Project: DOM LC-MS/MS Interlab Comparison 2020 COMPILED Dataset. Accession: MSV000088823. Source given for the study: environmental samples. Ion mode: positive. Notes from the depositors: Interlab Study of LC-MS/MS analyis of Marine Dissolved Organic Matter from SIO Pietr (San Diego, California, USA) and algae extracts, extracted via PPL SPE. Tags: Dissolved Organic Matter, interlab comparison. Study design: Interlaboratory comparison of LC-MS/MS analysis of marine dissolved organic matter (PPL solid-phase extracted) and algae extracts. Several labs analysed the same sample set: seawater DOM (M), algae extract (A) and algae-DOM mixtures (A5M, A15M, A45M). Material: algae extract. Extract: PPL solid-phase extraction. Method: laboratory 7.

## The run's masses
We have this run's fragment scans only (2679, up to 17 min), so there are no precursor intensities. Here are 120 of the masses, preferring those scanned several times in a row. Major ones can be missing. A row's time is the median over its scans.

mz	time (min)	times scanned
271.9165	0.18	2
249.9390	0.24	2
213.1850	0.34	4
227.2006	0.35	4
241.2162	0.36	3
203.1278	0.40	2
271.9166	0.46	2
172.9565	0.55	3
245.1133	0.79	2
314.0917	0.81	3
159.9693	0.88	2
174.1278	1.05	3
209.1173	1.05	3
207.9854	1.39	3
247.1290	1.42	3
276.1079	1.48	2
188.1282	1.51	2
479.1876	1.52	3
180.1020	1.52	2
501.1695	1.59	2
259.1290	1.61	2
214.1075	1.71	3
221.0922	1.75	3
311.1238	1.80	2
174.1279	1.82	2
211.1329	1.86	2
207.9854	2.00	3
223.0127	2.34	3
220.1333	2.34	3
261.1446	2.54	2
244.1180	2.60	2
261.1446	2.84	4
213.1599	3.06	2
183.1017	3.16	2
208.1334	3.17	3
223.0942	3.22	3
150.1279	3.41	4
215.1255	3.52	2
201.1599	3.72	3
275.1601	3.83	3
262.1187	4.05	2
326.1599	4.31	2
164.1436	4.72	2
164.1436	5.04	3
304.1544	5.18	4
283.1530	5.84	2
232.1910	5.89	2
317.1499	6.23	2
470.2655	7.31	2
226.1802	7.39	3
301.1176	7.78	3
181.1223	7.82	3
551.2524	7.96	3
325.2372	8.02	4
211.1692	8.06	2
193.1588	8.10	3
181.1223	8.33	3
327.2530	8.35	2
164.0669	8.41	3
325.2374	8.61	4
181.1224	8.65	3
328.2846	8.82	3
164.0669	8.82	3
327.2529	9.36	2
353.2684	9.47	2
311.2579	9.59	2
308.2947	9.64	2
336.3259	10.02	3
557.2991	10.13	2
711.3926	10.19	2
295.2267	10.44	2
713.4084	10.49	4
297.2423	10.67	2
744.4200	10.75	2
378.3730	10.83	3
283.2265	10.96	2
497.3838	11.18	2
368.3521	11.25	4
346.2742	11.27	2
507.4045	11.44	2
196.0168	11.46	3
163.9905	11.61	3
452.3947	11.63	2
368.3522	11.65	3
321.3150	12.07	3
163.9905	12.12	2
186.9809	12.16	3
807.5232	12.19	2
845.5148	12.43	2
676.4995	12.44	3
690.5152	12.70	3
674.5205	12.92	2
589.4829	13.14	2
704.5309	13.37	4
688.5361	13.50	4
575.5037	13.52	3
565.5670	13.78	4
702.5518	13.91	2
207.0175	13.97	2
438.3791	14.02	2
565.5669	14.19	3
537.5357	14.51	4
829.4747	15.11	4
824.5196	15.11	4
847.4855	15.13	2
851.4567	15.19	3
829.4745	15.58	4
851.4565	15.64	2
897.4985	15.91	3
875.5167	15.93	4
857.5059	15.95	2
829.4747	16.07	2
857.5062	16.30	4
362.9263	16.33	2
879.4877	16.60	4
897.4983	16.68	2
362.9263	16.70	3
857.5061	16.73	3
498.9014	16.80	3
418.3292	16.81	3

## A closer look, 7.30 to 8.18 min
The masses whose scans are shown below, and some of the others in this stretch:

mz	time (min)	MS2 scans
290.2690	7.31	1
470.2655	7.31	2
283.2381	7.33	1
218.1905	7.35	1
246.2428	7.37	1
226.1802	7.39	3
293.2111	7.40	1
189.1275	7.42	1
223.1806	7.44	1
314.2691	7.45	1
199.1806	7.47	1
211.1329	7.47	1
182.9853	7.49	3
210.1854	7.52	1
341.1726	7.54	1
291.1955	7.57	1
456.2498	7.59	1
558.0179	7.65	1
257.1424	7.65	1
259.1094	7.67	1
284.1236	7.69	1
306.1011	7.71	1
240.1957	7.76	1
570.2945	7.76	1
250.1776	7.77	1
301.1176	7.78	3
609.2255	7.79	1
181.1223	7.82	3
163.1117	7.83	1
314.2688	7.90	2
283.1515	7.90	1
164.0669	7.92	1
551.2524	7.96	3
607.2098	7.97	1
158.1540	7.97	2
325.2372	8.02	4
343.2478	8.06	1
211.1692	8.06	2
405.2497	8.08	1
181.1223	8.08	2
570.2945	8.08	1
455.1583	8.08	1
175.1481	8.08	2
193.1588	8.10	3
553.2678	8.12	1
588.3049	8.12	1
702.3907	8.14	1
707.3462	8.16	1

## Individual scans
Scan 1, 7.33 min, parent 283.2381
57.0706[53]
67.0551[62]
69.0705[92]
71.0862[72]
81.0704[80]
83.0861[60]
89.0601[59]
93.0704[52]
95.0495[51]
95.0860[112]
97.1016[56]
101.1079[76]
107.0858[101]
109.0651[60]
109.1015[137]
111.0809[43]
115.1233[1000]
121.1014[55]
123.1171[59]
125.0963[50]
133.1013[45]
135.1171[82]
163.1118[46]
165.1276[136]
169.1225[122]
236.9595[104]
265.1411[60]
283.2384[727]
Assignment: Likely formula C16H30N2O2 ([M+H]+, ion C16H31N2O2+).
Annotated peaks: m/z 283.2384 precursor | m/z 169.1225 C10H17O2+ loss of C6H14N2 | m/z 165.1276 C11H17O+ loss of C5H14N2O | m/z 135.1171 C10H15+ loss of C6H16N2O2 | m/z 133.1013 C10H13+ | m/z 125.0963 C8H13O+ loss of C8H18N2O | m/z 123.1171 C9H15+ loss of C7H16N2O2 | m/z 121.1014 C9H13+ loss of C7H18N2O2 | m/z 115.1233 C6H15N2+ loss of C10H16O2 | m/z 111.0809 C7H11O+ loss of C9H20N2O | m/z 109.1015 C8H13+ loss of C8H18N2O2 | m/z 109.0651 C7H9O+ loss of C9H22N2O | m/z 107.0858 C8H11+ loss of C8H20N2O2 | m/z 101.1079 C5H13N2+ loss of C11H18O2 | m/z 97.1016 C7H13+ loss of C9H18N2O2 | m/z 95.0860 C7H11+ loss of C9H20N2O2 | m/z 95.0495 C6H7O+ loss of C10H24N2O | m/z 93.0704 C7H9+ loss of C9H22N2O2 | m/z 83.0861 C6H11+ | m/z 81.0704 C6H9+ | m/z 71.0862 C5H11+ | m/z 69.0705 C5H9+ | m/z 67.0551 C5H7+ | m/z 57.0706 C4H9+

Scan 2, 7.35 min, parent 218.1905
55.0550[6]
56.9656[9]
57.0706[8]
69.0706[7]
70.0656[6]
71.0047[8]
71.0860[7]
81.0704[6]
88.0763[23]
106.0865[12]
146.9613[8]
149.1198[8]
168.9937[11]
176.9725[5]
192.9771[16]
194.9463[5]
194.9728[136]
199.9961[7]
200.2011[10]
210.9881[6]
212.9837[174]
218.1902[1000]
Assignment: Ion formula probably C15H24N+. Another ion of the same compound would help confirm this.

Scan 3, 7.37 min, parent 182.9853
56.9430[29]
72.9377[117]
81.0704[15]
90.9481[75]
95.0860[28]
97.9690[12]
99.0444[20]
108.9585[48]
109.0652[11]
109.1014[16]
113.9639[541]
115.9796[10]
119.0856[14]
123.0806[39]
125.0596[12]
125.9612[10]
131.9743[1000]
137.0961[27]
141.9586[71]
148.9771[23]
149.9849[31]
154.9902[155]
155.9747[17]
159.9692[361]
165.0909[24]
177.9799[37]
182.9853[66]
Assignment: Likely inorganic or metal-containing ion. A better scan would help confirm this.

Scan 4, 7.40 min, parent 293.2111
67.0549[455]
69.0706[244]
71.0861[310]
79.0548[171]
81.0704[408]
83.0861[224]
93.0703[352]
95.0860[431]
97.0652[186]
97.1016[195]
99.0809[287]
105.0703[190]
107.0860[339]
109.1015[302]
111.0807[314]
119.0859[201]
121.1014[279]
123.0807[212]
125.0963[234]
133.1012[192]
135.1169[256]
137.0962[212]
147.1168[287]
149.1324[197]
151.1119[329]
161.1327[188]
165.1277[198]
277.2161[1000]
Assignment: The ion is C18H29O3+.
Annotated peaks: m/z 165.1277 C11H17O+ loss of C7H12O2 | m/z 161.1327 C12H17+ loss of C6H12O3 | m/z 151.1119 C10H15O+ loss of C8H14O2 | m/z 149.1324 C11H17+ loss of C7H12O3 | m/z 147.1168 C11H15+ loss of C7H14O3 | m/z 137.0962 C9H13O+ loss of C9H16O2 | m/z 135.1169 C10H15+ loss of C8H14O3 | m/z 133.1012 C10H13+ loss of C8H16O3 | m/z 125.0963 C8H13O+ loss of C10H16O2 | m/z 123.0807 C8H11O+ loss of C10H18O2 | m/z 121.1014 C9H13+ loss of C9H16O3 | m/z 119.0859 C9H11+ loss of C9H18O3 | m/z 111.0807 C7H11O+ loss of C11H18O2 | m/z 109.1015 C8H13+ loss of C10H16O3 | m/z 107.0860 C8H11+ loss of C10H18O3 | m/z 105.0703 C8H9+ loss of C10H20O3 | m/z 99.0809 C6H11O+ loss of C12H18O2 | m/z 97.1016 C7H13+ loss of C11H16O3 | m/z 97.0652 C6H9O+ loss of C12H20O2 | m/z 95.0860 C7H11+ loss of C11H18O3 | m/z 93.0703 C7H9+ | m/z 83.0861 C6H11+ | m/z 81.0704 C6H9+ | m/z 79.0548 C6H7+ | m/z 71.0861 C5H11+ | m/z 69.0706 C5H9+ | m/z 67.0549 C5H7+

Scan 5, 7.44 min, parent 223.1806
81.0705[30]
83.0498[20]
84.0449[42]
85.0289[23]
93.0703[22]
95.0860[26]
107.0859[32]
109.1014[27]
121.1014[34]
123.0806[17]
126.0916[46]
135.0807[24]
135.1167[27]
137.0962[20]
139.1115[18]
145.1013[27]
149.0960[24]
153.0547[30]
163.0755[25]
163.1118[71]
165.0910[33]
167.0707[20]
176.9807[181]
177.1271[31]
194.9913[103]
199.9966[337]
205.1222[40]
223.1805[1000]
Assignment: Low-mass fragments fit 163.1118 C11H15O+, 149.0960 C10H13O+, 137.0962 C9H13O+, 135.1167 C10H15+, 135.0807 C9H11O+, 126.0916 C7H12NO+, 123.0806 C8H11O+, 121.1014 C9H13+, 109.1014 C8H13+, 107.0859 C8H11+, 95.0860 C7H11+, 93.0703 C7H9+, 84.0449 C4H6NO+, 83.0498 C5H7O+, 81.0705 C6H9+.

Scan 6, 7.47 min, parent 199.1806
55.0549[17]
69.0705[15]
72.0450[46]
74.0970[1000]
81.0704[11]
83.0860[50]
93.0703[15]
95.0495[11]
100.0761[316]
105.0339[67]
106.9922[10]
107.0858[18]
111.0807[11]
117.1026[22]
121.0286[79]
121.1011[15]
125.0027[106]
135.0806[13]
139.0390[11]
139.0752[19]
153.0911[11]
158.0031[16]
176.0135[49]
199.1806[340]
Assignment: [M+H]+ of C11H22N2O; best candidate, uncertain: 3-cyclohexyl-1,1-diethylurea, CCN(CC)C(=O)NC1CCCCC1. Likely class: Organic carbonic acids and derivatives.
Annotated peaks: m/z 199.1806 precursor | m/z 100.0761 C5H10NO+ loss of C6H13N | m/z 83.0860 C6H11+ loss of C5H12N2O | m/z 74.0970 C4H12N+ loss of C7H11NO | m/z 72.0450 C3H6NO+ loss of C8H17N
Ranked candidates for C11H22N2O [M+H]+: 3-cyclohexyl-1,1-diethylurea, CCN(CC)C(=O)NC1CCCCC1: 50% | other: 50%

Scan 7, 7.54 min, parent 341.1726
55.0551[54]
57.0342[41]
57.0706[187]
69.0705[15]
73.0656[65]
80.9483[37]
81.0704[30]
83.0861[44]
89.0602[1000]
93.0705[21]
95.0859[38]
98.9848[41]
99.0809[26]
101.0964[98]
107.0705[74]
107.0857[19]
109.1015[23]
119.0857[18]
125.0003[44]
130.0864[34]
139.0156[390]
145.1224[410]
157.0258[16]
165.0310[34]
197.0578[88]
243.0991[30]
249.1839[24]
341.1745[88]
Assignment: Ion formula probably C14H30O7P+.
Annotated peaks: m/z 341.1745 precursor | m/z 197.0578 C6H14O5P+ loss of C8H16O2 | m/z 145.1224 C8H17O2+ loss of C6H13O5P | m/z 139.0156 C3H8O4P+ | m/z 125.0003 C2H6O4P+ | m/z 107.0705 C4H11O3+ | m/z 101.0964 C6H13O+ | m/z 98.9848 H4O4P+ | m/z 89.0602 C4H9O2+ | m/z 83.0861 C6H11+ | m/z 73.0656 C4H9O+ | m/z 57.0706 C4H9+ | m/z 57.0342 C3H5O+ | m/z 55.0551 C4H7+

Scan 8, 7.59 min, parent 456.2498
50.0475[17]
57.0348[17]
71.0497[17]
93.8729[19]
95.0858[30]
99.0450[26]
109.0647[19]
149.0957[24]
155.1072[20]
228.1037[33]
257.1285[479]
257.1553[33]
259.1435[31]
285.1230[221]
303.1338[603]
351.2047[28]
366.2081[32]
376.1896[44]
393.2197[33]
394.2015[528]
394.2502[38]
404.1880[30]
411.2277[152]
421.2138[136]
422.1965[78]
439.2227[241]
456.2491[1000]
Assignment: The ion is C25H34N3O5+.
Annotated peaks: m/z 456.2491 precursor | m/z 439.2227 C25H31N2O5+ loss of NH3 | m/z 421.2138 C25H29N2O4+ loss of H2O + NH3 | m/z 411.2277 C24H31N2O4+ loss of CH3NO | m/z 394.2502 C24H32N3O2+ loss of CH2O3 | m/z 394.2015 C24H28NO4+ loss of CH6N2O | m/z 393.2197 C24H29N2O3+ loss of CH5NO2 | m/z 366.2081 C23H28NO3+ loss of C2H6N2O2 | m/z 257.1553 C17H21O2+ loss of C8H13N3O3 | m/z 257.1285 C15H17N2O2+ loss of C10H17NO3 | m/z 99.0450 C5H7O2+ | m/z 95.0858 C7H11+

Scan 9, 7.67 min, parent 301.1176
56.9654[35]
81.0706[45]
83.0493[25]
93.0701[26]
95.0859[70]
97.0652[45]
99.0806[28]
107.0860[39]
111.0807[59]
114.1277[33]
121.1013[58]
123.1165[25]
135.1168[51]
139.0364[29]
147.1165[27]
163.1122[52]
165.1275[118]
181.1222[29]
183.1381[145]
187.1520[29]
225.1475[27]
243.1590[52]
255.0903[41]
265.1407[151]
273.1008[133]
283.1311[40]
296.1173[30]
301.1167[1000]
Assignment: Precursor loses HCl to 265.1407. Low-mass fragments fit 165.1275 C11H17O+, 163.1122 C11H15O+, 135.1168 C10H15+, 121.1013 C9H13+, 114.1277 C7H16N+, 111.0807 C7H11O+, 107.0860 C8H11+, 99.0806 C6H11O+, 97.0652 C6H9O+, 95.0859 C7H11+, 93.0701 C7H9+, 83.0493 C5H7O+, 81.0706 C6H9+.

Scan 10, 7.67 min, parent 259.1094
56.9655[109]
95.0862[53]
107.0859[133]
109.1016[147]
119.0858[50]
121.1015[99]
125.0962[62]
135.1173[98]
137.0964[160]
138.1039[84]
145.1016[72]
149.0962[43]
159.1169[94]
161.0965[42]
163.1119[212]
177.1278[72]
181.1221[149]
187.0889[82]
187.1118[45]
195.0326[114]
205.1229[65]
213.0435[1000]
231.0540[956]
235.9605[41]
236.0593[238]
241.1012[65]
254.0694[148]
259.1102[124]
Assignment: Low-mass fragments fit 163.1119 C11H15O+, 159.1169 C12H15+, 145.1016 C11H13+, 137.0964 C9H13O+, 135.1173 C10H15+, 125.0962 C8H13O+, 121.1015 C9H13+, 109.1016 C8H13+, 107.0859 C8H11+, 95.0862 C7H11+.

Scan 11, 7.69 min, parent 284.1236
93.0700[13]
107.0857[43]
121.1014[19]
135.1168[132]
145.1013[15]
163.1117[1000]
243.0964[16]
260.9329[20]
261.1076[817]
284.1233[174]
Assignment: Not annotated.

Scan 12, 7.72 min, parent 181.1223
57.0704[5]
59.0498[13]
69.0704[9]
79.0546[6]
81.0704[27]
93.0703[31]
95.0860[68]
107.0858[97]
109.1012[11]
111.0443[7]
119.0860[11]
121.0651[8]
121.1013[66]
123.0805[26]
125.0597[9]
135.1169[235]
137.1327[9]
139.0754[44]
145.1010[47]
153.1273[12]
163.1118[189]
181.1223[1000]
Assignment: [M+H]+ of Dihydroactinidiolide (C11H16O2); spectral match. C1CC(C)(C)C2=CC(=O)OC2(C)C1. Belongs to Organoheterocyclic compounds / Benzofurans.
Annotated peaks: m/z 181.1223 precursor | m/z 163.1118 C11H15O+ loss of H2O | m/z 153.1273 C10H17O+ loss of CO | m/z 145.1010 C11H13+ loss of 2 H2O | m/z 139.0754 C8H11O2+ loss of C3H6 | m/z 137.1327 C10H17+ loss of CO2 | m/z 135.1169 C10H15+ loss of CH2O2 | m/z 125.0597 C7H9O2+ loss of C4H8 | m/z 123.0805 C8H11O+ loss of C3H6O | m/z 121.1013 C9H13+ loss of C2H4O2 | m/z 121.0651 C8H9O+ loss of C3H8O | m/z 119.0860 C9H11+ loss of C2H6O2 | m/z 111.0443 C6H7O2+ loss of C5H10 | m/z 109.1012 C8H13+ loss of C3H4O2 | m/z 107.0858 C8H11+ loss of C3H6O2 | m/z 95.0860 C7H11+ loss of C4H6O2 | m/z 93.0703 C7H9+ loss of C4H8O2 | m/z 81.0704 C6H9+ loss of C5H8O2 | m/z 79.0546 C6H7+ loss of C5H10O2 | m/z 69.0704 C5H9+ loss of C6H8O2 | m/z 59.0498 C3H7O+ loss of C8H10O | m/z 57.0704 C4H9+ loss of C7H8O2

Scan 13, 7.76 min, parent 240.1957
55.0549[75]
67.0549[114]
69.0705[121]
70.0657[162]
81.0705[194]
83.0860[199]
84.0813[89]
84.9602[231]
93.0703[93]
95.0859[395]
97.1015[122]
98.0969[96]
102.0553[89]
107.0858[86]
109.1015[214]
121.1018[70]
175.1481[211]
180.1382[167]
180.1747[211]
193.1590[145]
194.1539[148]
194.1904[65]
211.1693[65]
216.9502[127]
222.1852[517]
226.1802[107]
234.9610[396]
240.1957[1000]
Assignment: Ion formula probably C14H26NO2+.
Annotated peaks: m/z 240.1957 precursor | m/z 226.1802 C13H24NO2+ loss of CH2 | m/z 222.1852 C14H24NO+ loss of H2O | m/z 211.1693 C13H23O2+ loss of CH3N | m/z 194.1904 C13H24N+ loss of CH2O2 | m/z 194.1539 C12H20NO+ loss of C2H6O | m/z 193.1590 C13H21O+ loss of CH5NO | m/z 180.1747 C12H22N+ loss of C2H4O2 | m/z 180.1382 C11H18NO+ loss of C3H8O | m/z 175.1481 C13H19+ | m/z 121.1018 C9H13+ loss of C5H13NO2 | m/z 109.1015 C8H13+ loss of C6H13NO2 | m/z 107.0858 C8H11+ loss of C6H15NO2 | m/z 102.0553 C4H8NO2+ loss of C10H18 | m/z 98.0969 C6H12N+ loss of C8H14O2 | m/z 97.1015 C7H13+ loss of C7H13NO2 | m/z 95.0859 C7H11+ loss of C7H15NO2 | m/z 93.0703 C7H9+ loss of C7H17NO2 | m/z 84.0813 C5H10N+ loss of C9H16O2 | m/z 83.0860 C6H11+ loss of C8H15NO2 | m/z 81.0705 C6H9+ loss of C8H17NO2 | m/z 70.0657 C4H8N+ loss of C10H18O2 | m/z 69.0705 C5H9+ loss of C9H17NO2 | m/z 67.0549 C5H7+ loss of C9H19NO2 | m/z 55.0549 C4H7+ loss of C10H19NO2

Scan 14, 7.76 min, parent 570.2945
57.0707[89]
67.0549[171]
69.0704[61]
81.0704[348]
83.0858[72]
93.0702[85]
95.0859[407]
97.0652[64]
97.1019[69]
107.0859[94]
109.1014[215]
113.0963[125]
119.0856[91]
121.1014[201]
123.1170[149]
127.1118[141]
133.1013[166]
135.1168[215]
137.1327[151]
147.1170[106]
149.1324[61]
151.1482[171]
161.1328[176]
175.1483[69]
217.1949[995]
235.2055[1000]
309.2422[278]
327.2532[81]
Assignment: Likely formula C25H44O11S ([M+NH4]+, ion C25H48NO11S+).
Annotated peaks: m/z 327.2532 C19H35O4+ | m/z 235.2055 C16H27O+ | m/z 217.1949 C16H25+ | m/z 175.1483 C13H19+ | m/z 161.1328 C12H17+ | m/z 151.1482 C11H19+ | m/z 149.1324 C11H17+ | m/z 147.1170 C11H15+ | m/z 137.1327 C10H17+ | m/z 135.1168 C10H15+ | m/z 133.1013 C10H13+ | m/z 127.1118 C8H15O+ | m/z 123.1170 C9H15+ | m/z 121.1014 C9H13+ | m/z 119.0856 C9H11+ | m/z 113.0963 C7H13O+ | m/z 109.1014 C8H13+ | m/z 107.0859 C8H11+ | m/z 97.1019 C7H13+ | m/z 97.0652 C6H9O+ | m/z 95.0859 C7H11+ | m/z 93.0702 C7H9+ | m/z 83.0858 C6H11+ | m/z 81.0704 C6H9+ | m/z 69.0704 C5H9+ | m/z 67.0549 C5H7+ | m/z 57.0707 C4H9+

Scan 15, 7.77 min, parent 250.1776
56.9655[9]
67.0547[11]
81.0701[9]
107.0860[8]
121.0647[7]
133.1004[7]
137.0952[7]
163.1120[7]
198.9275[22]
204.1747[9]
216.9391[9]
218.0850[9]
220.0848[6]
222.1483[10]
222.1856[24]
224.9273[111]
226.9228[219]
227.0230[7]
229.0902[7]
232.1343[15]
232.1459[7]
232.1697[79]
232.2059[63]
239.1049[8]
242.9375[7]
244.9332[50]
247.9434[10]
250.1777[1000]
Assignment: The ion is C13H25NNaO2+. Another ion of the same compound would help confirm this.

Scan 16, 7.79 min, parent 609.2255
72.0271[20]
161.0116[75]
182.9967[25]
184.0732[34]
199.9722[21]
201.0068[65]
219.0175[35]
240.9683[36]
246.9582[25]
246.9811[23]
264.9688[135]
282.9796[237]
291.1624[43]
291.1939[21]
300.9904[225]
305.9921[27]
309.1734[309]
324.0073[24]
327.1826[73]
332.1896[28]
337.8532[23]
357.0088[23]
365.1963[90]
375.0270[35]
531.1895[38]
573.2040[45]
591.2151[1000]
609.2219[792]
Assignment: Candidate ion formulas, none certain: C23H37N4O15+, score 0.25.

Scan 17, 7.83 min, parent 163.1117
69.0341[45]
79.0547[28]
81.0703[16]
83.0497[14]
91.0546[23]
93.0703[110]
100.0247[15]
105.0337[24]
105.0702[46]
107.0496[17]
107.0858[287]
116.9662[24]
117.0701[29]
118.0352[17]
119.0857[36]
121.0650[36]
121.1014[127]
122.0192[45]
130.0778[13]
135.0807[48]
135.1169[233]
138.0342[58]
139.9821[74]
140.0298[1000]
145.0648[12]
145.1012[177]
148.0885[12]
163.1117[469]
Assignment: Comes out with scan 12, and the two masses fit one molecule, C11H16O2, as [M+H]+ there and [M+H-H2O]+ here. The ion is then C11H15O+.

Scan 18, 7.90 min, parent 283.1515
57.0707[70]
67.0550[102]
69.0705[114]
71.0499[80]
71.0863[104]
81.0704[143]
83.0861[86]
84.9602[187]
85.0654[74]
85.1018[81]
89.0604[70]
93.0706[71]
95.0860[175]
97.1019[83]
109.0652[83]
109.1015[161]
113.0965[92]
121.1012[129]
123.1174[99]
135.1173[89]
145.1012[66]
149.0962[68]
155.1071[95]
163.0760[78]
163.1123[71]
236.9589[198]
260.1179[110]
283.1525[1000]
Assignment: Ion formula probably C13H24NaO5+. Another ion of the same compound would help confirm this.
Annotated peaks: m/z 283.1525 precursor | m/z 163.1123 C11H15O+ | m/z 163.0760 C10H11O2+ | m/z 155.1071 C9H15O2+ loss of C4H9NaO3 | m/z 149.0962 C10H13O+ | m/z 145.1012 C11H13+ | m/z 135.1173 C10H15+ | m/z 123.1174 C9H15+ loss of C4H9NaO5 | m/z 121.1012 C9H13+ | m/z 113.0965 C7H13O+ loss of C6H11NaO4 | m/z 109.1015 C8H13+ loss of C5H11NaO5 | m/z 109.0652 C7H9O+ | m/z 97.1019 C7H13+ loss of C6H11NaO5 | m/z 95.0860 C7H11+ loss of C6H13NaO5 | m/z 93.0706 C7H9+ | m/z 89.0604 C4H9O2+ loss of C9H15NaO3 | m/z 85.1018 C6H13+ loss of C7H11NaO5 | m/z 85.0654 C5H9O+ loss of C8H15NaO4 | m/z 83.0861 C6H11+ | m/z 81.0704 C6H9+ | m/z 71.0863 C5H11+ | m/z 71.0499 C4H7O+ | m/z 69.0705 C5H9+ | m/z 67.0550 C5H7+ | m/z 57.0707 C4H9+

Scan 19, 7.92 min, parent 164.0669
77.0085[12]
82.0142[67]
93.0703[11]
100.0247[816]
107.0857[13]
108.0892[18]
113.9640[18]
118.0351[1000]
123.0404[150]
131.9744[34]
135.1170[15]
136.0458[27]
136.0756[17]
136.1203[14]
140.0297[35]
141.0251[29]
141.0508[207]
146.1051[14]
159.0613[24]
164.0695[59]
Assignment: Likely magnesium adduct ion: MgC6H10N3O+.

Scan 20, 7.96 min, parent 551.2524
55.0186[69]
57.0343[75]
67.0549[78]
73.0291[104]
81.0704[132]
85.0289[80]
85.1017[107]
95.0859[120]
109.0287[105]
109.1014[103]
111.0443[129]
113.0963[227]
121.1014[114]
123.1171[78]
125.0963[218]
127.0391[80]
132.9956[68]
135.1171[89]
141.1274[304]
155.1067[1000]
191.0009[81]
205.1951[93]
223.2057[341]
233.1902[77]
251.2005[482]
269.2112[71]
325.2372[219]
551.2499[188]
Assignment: Candidate ion formulas, none certain: C25H43O11S+, score 0.14. Low-mass fragments fit 155.1067 C9H15O2+, 141.1274 C9H17O+, 135.1171 C10H15+, 127.0391 C6H7O3+, 125.0963 C8H13O+, 123.1171 C9H15+, 121.1014 C9H13+, 113.0963 C7H13O+, 111.0443 C6H7O2+, 109.1014 C8H13+, 109.0287 C6H5O2+, 95.0859 C7H11+, 85.1017 C6H13+, 85.0289 C4H5O2+, 81.0704 C6H9+, 73.0291 C3H5O2+, 67.0549 C5H7+.

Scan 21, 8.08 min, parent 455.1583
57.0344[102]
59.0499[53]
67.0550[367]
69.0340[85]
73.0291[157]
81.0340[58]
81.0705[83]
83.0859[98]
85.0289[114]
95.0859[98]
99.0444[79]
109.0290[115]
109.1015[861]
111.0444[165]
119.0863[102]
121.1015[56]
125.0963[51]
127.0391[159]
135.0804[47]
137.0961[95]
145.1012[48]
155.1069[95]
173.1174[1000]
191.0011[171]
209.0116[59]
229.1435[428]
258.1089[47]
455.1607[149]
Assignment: Candidate ion formulas, none certain: C18H31O11S+, score 0.10. Low-mass fragments fit 173.1174 C9H17O3+, 155.1069 C9H15O2+, 137.0961 C9H13O+, 127.0391 C6H7O3+, 125.0963 C8H13O+, 121.1015 C9H13+, 119.0863 C9H11+, 111.0444 C6H7O2+, 109.1015 C8H13+, 109.0290 C6H5O2+, 99.0444 C5H7O2+, 95.0859 C7H11+, 85.0289 C4H5O2+, 83.0859 C6H11+, 81.0705 C6H9+, 81.0340 C5H5O+, 73.0291 C3H5O2+, 69.0340 C4H5O+.

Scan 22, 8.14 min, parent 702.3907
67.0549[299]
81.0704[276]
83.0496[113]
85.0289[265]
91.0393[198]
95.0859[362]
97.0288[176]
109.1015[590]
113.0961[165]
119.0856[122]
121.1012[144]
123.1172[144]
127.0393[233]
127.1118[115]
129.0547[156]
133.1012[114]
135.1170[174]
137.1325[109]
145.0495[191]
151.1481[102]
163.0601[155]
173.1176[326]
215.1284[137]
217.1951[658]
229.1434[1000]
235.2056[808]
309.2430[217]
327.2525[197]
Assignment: Ion formula probably C31H60NO16+.
Annotated peaks: m/z 309.2430 C19H33O3+ | m/z 235.2056 C16H27O+ | m/z 229.1434 C12H21O4+ | m/z 217.1951 C16H25+ | m/z 215.1284 C11H19O4+ | m/z 173.1176 C9H17O3+ | m/z 163.0601 C6H11O5+ | m/z 151.1481 C11H19+ | m/z 145.0495 C6H9O4+ | m/z 137.1325 C10H17+ | m/z 135.1170 C10H15+ | m/z 133.1012 C10H13+ | m/z 129.0547 C6H9O3+ | m/z 127.1118 C8H15O+ | m/z 127.0393 C6H7O3+ | m/z 123.1172 C9H15+ | m/z 121.1012 C9H13+ | m/z 119.0856 C9H11+ | m/z 113.0961 C7H13O+ | m/z 109.1015 C8H13+ | m/z 97.0288 C5H5O2+ | m/z 95.0859 C7H11+ | m/z 91.0393 C3H7O3+ | m/z 85.0289 C4H5O2+ | m/z 83.0496 C5H7O+ | m/z 81.0704 C6H9+ | m/z 67.0549 C5H7+

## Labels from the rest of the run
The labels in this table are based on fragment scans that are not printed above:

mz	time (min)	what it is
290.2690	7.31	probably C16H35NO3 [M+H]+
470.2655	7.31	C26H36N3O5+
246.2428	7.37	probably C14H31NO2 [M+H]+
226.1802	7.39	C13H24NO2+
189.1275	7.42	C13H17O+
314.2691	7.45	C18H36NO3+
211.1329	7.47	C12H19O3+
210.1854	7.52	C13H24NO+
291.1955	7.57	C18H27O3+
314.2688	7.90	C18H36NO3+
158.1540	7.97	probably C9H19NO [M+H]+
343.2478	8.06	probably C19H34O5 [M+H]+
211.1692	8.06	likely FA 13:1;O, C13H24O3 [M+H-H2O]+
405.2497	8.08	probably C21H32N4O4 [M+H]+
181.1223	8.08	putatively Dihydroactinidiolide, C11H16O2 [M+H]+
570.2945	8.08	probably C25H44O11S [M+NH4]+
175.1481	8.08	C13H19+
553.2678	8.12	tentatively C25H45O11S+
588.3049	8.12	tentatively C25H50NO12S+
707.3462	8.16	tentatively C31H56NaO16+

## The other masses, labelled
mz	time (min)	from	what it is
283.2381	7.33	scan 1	probably C16H30N2O2 [M+H]+
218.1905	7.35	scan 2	tentatively C15H24N+
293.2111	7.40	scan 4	C18H29O3+
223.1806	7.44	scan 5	not assigned
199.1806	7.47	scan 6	tentatively 3-cyclohexyl-1,1-diethylurea, C11H22N2O [M+H]+
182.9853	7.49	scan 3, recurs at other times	probably an inorganic or metal-containing ion (perhaps background, or a peak's tail)
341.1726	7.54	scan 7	tentatively C14H30O7P+
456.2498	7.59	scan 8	C25H34N3O5+
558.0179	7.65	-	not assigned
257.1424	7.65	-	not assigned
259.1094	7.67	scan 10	not assigned
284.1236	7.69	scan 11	not assigned
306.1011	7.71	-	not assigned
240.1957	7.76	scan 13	tentatively C14H26NO2+
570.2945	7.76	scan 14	probably C25H44O11S [M+NH4]+
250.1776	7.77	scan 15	probably C13H25NNaO2+
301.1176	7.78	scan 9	not assigned
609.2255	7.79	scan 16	not assigned
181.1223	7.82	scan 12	putatively Dihydroactinidiolide, C11H16O2 [M+H]+
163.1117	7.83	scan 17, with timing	probably [M+H-H2O]+ of the molecule that gives 181.1223 (putatively Dihydroactinidiolide)
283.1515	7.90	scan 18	tentatively C13H24NaO5+
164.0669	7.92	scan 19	probably a magnesium adduct ion
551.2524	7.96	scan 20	not assigned
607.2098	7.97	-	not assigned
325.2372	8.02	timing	probably [M+H-H2O]+ of the molecule that gives 343.2478 (C19H34O5)
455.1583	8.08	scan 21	not assigned
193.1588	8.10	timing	probably [M+H-2H2O]+ of the molecule that gives 211.1692 (likely FA 13:1;O)
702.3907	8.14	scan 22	tentatively C31H60NO16+

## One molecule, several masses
- At 7.82 min, 2 masses probably come from one molecule, putatively Dihydroactinidiolide (C11H16O2): 181.1223 [M+H]+ and 163.1117 [M+H-H2O]+.
- At 8.06 min, 2 masses probably come from one molecule, C19H34O5: 343.2478 [M+H]+ and 325.2372 [M+H-H2O]+.
- At 8.06 min, 2 masses probably come from one molecule, likely FA 13:1;O (C13H24O3): 211.1692 [M+H-H2O]+ and 193.1588 [M+H-2H2O]+.